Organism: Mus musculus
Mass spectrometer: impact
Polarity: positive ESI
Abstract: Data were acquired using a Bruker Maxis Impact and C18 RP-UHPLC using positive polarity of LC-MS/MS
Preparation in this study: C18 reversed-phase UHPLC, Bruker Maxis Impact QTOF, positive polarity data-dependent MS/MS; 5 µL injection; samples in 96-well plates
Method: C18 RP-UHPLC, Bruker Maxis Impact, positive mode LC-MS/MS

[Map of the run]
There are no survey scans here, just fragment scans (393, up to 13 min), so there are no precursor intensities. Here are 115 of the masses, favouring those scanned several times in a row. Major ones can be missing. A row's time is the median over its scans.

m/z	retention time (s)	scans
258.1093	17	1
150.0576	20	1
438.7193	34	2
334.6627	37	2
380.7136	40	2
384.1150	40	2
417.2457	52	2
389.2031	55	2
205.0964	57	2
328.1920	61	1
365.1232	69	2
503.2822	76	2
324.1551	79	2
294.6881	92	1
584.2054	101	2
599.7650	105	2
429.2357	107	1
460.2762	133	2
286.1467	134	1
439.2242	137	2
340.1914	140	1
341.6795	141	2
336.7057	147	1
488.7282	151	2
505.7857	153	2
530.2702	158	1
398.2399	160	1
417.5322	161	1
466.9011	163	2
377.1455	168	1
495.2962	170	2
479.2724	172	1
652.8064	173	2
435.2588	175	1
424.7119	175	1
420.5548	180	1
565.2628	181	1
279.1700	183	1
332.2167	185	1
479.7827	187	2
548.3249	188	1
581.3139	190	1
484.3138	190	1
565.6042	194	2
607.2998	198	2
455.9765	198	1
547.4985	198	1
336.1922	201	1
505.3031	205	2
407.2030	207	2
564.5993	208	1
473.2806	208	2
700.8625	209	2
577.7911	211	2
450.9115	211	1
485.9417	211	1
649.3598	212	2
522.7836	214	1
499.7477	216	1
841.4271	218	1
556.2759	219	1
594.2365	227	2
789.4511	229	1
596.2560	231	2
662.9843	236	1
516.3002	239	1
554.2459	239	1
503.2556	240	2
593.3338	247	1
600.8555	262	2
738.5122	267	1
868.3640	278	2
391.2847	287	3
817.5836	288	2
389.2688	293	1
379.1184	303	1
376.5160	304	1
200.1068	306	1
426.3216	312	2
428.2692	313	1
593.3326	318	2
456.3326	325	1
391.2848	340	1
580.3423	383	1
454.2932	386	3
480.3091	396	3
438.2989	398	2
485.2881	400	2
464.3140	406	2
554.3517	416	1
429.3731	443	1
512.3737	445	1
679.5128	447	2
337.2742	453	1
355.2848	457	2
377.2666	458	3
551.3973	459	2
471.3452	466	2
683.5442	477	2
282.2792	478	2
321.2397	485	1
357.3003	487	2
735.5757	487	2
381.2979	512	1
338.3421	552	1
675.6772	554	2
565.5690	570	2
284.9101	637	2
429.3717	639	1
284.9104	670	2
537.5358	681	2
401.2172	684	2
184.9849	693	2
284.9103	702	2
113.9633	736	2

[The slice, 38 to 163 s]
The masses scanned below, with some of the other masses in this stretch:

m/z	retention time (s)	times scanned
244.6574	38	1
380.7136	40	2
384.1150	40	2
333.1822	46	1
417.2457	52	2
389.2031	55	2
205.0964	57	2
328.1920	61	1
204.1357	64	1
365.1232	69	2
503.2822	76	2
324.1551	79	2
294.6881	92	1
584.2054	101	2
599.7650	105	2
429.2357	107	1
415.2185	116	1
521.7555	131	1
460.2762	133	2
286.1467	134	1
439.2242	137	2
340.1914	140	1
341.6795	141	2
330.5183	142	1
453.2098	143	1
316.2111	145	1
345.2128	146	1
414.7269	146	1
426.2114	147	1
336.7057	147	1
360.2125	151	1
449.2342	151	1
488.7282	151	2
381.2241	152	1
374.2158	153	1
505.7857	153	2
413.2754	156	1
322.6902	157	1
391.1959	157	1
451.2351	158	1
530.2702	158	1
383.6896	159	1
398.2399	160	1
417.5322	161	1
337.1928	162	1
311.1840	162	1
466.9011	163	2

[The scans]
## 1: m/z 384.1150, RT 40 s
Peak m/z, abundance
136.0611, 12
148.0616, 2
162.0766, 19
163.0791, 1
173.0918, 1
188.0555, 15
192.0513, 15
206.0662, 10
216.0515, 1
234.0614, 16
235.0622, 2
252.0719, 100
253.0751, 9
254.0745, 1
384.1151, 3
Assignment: Neutral formula C14H17N5O8 ([M+H]+); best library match S-N6-succinyladenosine, SMILES O=C(O)CC(Nc1ncnc2c1ncn2C1OC(CO)C(O)C1O)C(=O)O.
Peaks: 136.0611 C5H6N5+ protonated adenine | 148.0616 C6H6N5+ | 162.0766 C7H8N5+ | 192.0513 C7H6N5O2+ (loss of C7H12O6) | 216.0515 C9H6N5O2+ (loss of C5H12O6) | 234.0614 C9H8N5O3+ (loss of C5H10O5) | 252.0719 C9H10N5O4+ from *n1cnc2c(NC(CC(=O)O)C(=O)O)ncnc21 | 384.1151 precursor

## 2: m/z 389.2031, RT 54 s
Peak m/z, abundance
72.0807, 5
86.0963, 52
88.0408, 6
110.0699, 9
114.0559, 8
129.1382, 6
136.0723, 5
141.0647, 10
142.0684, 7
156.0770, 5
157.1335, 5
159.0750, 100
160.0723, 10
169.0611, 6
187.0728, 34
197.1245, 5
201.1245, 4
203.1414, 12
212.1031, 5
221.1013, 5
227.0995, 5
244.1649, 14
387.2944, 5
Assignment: Likely formula C16H28N4O7 ([M+H]+, ion C16H29N4O7+). Confidence 0.95.
Peaks: 72.0807 C4H10N+ | 86.0963 C5H12N+ | 129.1382 C7H17N2+ | 141.0647 C6H9N2O2+ | 156.0770 C6H10N3O2+ | 157.1335 C8H17N2O+ | 159.0750 C6H11N2O3+ | 169.0611 C7H9N2O3+ | 187.0728 C10H9N3O+• | 197.1245 C5H17N4O4+ (loss of C11H12O3) | 212.1031 C9H14N3O3+ (loss of C7H15NO4) | 221.1013 C9H17O6+ (loss of C7H12N4O) | 244.1649 C11H22N3O3+ (loss of C5H7NO4)

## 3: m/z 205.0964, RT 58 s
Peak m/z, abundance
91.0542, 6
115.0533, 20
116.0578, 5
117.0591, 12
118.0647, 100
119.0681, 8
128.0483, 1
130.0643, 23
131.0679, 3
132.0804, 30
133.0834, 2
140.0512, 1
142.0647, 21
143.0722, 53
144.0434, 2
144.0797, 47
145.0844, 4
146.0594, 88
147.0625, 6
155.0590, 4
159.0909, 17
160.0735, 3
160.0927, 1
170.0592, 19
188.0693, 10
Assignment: Putatively Tryptophan (C11H12N2O2, [M+H]+): NC(Cc1c[nH]c2ccccc12)C(=O)O.
Peaks: 91.0542 C7H7+ (loss of C4H6N2O2) | 115.0533 C9H7+ (loss of C2H6N2O2) | 118.0647 C8H8N+ from *c1c[nH]c2ccccc12 | 130.0643 C9H8N+ indolylmethyl (quinolinium) | 132.0804 C9H10N+ from *Cc1c[nH]c2ccccc12 | 142.0647 C10H8N+ (loss of CH5NO2) | 143.0722 C10H9N+• | 144.0797 C10H10N+ (loss of CH3NO2) | 146.0594 C9H8NO+ (loss of C2H5NO) | 159.0909 C10H11N2+ tryptophan immonium | 170.0592 C11H8NO+ (loss of H2O + NH3) | 188.0693 C11H10NO2+ (loss of NH3)

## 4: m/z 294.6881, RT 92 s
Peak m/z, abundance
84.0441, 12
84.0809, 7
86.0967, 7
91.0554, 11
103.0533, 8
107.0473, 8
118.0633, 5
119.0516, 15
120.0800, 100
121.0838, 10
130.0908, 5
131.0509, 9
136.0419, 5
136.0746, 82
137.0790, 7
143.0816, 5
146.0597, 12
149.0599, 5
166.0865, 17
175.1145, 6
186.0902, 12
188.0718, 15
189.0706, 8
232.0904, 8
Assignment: Small ions: 86.0967 C5H12N+, 84.0809 C5H10N+, 84.0441 C4H6NO+.

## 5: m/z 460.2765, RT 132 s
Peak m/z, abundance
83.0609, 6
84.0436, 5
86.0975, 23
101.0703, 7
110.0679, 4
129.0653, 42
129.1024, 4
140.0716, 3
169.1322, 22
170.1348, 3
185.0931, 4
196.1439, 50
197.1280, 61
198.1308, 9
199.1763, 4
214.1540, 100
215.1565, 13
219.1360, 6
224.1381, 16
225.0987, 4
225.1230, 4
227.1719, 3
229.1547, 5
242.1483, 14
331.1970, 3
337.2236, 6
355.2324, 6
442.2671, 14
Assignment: Likely formula C20H37N5O7 ([M+H]+, ion C20H38N5O7+). Confidence 0.99.
Peaks: 83.0609 C4H7N2+ | 84.0436 C4H6NO+ | 101.0703 C4H9N2O+ | 129.0653 C5H9N2O2+ | 169.1322 C9H17N2O+ | 196.1439 C10H18N3O+ | 197.1280 C10H17N2O2+ | 214.1540 C10H20N3O2+ | 224.1381 C11H18N3O2+ | 229.1547 C11H21N2O3+ | 242.1483 C11H20N3O3+ | 355.2324 C17H31N4O4+ (loss of C3H7NO3)

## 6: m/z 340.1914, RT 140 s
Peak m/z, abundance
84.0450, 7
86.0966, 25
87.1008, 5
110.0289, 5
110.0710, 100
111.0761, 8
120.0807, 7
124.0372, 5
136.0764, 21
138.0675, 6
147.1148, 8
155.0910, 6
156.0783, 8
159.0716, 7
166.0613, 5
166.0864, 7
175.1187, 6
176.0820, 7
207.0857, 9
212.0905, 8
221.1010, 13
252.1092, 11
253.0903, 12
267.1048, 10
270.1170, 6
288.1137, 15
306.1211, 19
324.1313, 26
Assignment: Small ions: 166.0864 C9H12NO2+, 110.0710 C5H8N3+, 86.0966 C5H12N+.

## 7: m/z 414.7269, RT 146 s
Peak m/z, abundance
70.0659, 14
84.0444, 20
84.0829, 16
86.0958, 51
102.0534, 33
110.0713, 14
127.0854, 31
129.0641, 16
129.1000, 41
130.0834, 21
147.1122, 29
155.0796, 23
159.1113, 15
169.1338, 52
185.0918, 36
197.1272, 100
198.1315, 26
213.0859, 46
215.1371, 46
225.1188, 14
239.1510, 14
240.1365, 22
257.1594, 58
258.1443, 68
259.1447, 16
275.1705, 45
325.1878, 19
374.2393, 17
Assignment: Small ions: 169.1338 C9H17N2O+, 147.1122 C6H15N2O2+, 86.0958 C5H12N+, 84.0444 C4H6NO+.

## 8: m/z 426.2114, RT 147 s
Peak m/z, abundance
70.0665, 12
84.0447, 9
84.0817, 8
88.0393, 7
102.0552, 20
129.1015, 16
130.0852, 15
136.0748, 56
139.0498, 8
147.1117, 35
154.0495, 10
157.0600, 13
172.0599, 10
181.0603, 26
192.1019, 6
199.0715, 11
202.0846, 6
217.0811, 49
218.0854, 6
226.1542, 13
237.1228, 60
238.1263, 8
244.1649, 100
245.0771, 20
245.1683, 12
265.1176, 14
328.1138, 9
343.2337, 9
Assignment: Small ions: 157.0600 C6H9N2O3+, 154.0495 C7H8NO3+, 147.1117 C6H15N2O2+, 139.0498 C6H7N2O2+, 102.0552 C4H8NO2+, 88.0393 C3H6NO2+, 84.0447 C4H6NO+.

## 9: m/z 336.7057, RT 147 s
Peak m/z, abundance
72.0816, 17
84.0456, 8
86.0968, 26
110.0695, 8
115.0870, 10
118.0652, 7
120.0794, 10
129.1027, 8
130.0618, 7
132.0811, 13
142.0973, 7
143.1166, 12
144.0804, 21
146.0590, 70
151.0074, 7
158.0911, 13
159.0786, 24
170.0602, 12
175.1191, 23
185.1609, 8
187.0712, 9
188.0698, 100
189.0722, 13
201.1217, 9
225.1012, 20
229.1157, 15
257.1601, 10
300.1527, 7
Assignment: Small ions: 132.0811 C9H10N+, 118.0652 C8H8N+, 115.0870 C5H11N2O+, 86.0968 C5H12N+.

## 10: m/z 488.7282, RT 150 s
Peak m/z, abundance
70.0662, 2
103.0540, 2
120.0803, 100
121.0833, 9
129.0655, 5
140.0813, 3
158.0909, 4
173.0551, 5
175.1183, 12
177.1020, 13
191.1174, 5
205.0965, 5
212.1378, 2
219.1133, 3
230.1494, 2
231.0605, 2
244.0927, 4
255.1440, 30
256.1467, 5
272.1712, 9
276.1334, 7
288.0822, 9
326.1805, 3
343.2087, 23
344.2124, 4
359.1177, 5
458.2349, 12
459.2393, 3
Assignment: Small ions: 129.0655 C5H9N2O2+.

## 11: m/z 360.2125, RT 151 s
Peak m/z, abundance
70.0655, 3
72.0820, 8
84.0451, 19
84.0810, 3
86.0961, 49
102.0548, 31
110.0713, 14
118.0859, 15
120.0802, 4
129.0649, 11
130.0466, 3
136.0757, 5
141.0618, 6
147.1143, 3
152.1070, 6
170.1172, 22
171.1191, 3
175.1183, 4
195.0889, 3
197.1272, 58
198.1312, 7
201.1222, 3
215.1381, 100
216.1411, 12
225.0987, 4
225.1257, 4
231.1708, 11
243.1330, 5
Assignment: Tentatively Glu-Ile-Val, CCC(C)C(NC(=O)C(N)CCC(=O)O)C(=O)NC(C(=O)O)C(C)C or a related isomer (C16H29N3O6, [M+H]+). Confidence 0.51.
Peaks: 84.0451 C4H6NO+ | 86.0961 C5H12N+ | 102.0548 C4H8NO2+ | 110.0713 C5H8N3+ | 118.0859 C5H12NO2+ | 129.0649 C5H9N2O2+ | 136.0757 C8H10NO+ | 152.1070 C9H14NO+ | 170.1172 C9H16NO2+ (loss of C7H14N2O4) | 197.1272 C10H17N2O2+ (loss of C6H13NO4) | 215.1381 C10H19N2O3+ (loss of C6H11NO3) | 243.1330 C11H19N2O4+ (loss of C5H11NO2)
Possible structures for C16H29N3O6 [M+H]+ (probability): Glu-Ile-Val, CCC(C)C(NC(=O)C(N)CCC(=O)O)C(=O)NC(C(=O)O)C(C)C (0.34) | Glu-Leu-Val, CC(C)CC(NC(=O)C(N)CCC(=O)O)C(=O)NC(C(=O)O)C(C)C (0.09) | none of these (0.57)

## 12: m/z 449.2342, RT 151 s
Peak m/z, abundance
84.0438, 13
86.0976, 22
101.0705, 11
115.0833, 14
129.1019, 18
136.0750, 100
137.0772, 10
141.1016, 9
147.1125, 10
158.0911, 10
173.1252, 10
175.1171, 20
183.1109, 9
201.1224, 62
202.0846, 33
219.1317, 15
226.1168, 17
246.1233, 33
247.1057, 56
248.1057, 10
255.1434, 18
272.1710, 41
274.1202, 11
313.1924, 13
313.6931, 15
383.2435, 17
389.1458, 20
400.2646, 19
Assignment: Small ions: 147.1125 C6H15N2O2+, 129.1019 C6H13N2O+, 101.0705 C4H9N2O+, 84.0438 C4H6NO+.

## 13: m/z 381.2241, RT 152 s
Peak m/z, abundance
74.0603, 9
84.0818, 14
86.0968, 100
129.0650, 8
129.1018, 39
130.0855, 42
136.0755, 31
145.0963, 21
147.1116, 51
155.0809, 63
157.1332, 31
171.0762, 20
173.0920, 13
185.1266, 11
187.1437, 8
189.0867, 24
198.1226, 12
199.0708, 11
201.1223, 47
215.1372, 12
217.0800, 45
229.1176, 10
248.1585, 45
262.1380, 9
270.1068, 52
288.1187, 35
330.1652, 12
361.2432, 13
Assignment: Small ions: 157.1332 C8H17N2O+, 147.1116 C6H15N2O2+, 145.0963 C6H13N2O2+, 136.0755 C8H10NO+, 129.1018 C6H13N2O+, 129.0650 C5H9N2O2+, 86.0968 C5H12N+, 74.0603 C3H8NO+.

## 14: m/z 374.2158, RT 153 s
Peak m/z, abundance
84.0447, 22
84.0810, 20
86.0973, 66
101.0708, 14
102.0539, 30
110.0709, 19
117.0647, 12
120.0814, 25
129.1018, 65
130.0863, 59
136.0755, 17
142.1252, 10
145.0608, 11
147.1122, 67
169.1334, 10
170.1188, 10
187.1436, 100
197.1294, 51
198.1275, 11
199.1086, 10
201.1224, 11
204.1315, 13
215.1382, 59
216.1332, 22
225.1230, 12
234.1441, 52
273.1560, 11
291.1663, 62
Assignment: Small ions: 169.1334 C9H17N2O+, 147.1122 C6H15N2O2+, 136.0755 C8H10NO+, 130.0863 C6H12NO2+, 129.1018 C6H13N2O+, 117.0647 C4H9N2O2+, 110.0709 C5H8N3+, 102.0539 C4H8NO2+, 101.0708 C4H9N2O+, 84.0810 C5H10N+, 84.0447 C4H6NO+.

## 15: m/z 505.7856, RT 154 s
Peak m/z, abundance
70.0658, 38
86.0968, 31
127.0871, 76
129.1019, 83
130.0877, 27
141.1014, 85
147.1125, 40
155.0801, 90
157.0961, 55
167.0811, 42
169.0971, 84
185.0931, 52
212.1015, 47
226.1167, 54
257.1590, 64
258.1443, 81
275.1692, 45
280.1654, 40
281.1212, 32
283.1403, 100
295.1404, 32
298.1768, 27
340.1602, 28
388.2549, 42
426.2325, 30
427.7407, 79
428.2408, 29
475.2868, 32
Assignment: Small ions: 167.0811 C8H11N2O2+, 147.1125 C6H15N2O2+, 129.1019 C6H13N2O+, 86.0968 C5H12N+.

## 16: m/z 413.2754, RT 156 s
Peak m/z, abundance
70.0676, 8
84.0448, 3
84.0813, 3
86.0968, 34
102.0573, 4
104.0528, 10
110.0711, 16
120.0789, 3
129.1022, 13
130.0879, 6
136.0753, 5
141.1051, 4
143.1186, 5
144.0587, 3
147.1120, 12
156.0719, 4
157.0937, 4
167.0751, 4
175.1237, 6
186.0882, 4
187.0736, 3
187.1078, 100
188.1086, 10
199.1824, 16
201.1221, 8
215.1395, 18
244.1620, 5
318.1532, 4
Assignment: Small ions: 147.1120 C6H15N2O2+, 129.1022 C6H13N2O+, 86.0968 C5H12N+.

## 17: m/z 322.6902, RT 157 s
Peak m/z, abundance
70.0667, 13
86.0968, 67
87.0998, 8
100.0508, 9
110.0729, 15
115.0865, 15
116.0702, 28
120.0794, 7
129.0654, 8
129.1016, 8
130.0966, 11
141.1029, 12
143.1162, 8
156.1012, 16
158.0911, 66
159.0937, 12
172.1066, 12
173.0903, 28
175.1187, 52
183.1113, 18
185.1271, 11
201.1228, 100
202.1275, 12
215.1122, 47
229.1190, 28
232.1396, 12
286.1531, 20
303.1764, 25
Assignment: Small ions: 116.0702 C5H10NO2+, 115.0865 C5H11N2O+, 86.0968 C5H12N+.

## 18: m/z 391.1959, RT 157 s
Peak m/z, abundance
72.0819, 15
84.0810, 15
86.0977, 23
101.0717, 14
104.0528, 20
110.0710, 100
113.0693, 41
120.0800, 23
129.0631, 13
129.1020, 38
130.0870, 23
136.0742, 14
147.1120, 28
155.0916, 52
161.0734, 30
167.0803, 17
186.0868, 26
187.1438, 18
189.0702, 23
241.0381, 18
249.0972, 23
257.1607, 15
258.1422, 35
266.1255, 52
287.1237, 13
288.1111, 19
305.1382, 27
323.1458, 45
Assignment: Small ions: 155.0916 C6H11N4O+, 147.1120 C6H15N2O2+, 129.1020 C6H13N2O+, 84.0810 C5H10N+.

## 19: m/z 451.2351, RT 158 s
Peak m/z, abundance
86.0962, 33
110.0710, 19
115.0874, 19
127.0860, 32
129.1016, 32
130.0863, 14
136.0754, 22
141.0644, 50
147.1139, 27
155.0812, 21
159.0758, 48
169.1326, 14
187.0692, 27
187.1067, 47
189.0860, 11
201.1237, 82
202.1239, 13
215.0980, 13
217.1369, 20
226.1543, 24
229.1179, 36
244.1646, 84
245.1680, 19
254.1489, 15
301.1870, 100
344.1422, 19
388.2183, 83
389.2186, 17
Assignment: Small ions: 159.0758 C6H11N2O3+, 155.0812 C7H11N2O2+, 136.0754 C8H10NO+, 130.0863 C6H12NO2+, 110.0710 C5H8N3+, 86.0962 C5H12N+.

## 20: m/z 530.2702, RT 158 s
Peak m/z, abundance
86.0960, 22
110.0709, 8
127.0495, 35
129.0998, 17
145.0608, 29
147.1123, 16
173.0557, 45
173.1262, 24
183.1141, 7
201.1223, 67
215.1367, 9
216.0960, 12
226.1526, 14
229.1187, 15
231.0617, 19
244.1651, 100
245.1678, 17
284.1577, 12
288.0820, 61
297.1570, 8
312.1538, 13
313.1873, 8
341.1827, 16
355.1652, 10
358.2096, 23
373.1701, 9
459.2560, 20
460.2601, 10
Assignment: Small ions: 147.1123 C6H15N2O2+, 127.0495 C5H7N2O2+, 110.0709 C5H8N3+, 86.0960 C5H12N+.

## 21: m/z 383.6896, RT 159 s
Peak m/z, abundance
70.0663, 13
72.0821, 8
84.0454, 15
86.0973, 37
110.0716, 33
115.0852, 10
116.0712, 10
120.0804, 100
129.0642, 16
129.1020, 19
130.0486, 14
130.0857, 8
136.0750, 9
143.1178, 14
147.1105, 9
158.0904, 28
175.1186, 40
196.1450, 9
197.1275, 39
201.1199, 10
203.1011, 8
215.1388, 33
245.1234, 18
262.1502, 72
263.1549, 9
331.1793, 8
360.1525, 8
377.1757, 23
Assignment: Small ions: 143.1178 C7H15N2O+, 129.1020 C6H13N2O+.

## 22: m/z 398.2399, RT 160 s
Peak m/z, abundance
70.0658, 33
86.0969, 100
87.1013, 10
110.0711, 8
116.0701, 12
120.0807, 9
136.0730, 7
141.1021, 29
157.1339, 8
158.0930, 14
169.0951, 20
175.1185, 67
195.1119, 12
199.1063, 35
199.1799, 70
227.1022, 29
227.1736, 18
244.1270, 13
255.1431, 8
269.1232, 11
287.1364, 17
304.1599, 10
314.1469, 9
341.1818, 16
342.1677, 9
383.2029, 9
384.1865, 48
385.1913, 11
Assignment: Small ions: 141.1021 C7H13N2O+, 116.0701 C5H10NO2+, 86.0969 C5H12N+.

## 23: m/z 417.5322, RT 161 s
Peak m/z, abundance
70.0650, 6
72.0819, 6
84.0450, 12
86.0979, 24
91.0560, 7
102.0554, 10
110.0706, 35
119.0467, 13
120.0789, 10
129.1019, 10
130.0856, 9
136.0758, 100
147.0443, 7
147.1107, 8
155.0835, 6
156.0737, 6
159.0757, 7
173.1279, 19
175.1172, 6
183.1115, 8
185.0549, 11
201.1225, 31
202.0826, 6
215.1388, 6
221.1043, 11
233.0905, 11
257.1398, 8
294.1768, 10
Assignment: Small ions: 159.0757 C6H11N2O3+, 136.0758 C8H10NO+, 129.1019 C6H13N2O+, 110.0706 C5H8N3+, 102.0554 C4H8NO2+, 70.0650 C4H8N+.

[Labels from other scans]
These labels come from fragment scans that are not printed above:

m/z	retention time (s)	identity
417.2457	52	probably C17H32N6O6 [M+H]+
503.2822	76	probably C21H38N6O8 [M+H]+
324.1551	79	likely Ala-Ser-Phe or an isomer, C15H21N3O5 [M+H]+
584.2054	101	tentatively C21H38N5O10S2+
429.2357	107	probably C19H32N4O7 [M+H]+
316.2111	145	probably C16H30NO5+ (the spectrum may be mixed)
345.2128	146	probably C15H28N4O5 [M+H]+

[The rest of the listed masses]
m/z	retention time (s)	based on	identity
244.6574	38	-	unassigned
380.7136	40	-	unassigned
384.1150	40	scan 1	putatively S-N6-succinyladenosine, C14H17N5O8 [M+H]+
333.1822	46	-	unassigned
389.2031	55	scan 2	probably C16H28N4O7 [M+H]+
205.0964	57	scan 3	putatively Tryptophan, C11H12N2O2 [M+H]+
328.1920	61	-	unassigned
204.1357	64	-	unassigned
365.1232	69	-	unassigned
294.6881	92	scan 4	unassigned
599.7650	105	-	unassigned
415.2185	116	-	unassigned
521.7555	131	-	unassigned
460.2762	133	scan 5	probably C20H37N5O7 [M+H]+
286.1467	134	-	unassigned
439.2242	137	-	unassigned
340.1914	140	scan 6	unassigned
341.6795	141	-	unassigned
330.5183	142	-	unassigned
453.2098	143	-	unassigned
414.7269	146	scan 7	unassigned
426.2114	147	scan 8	unassigned
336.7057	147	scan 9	unassigned
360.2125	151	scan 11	tentatively Glu-Ile-Val or an isomer, C16H29N3O6 [M+H]+
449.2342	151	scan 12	unassigned
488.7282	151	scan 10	unassigned
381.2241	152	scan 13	unassigned
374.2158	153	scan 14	unassigned
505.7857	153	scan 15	unassigned
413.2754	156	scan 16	unassigned
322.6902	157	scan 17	unassigned
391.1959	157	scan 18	unassigned
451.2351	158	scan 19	unassigned
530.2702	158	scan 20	unassigned
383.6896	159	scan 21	unassigned
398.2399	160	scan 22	unassigned
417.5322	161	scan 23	unassigned
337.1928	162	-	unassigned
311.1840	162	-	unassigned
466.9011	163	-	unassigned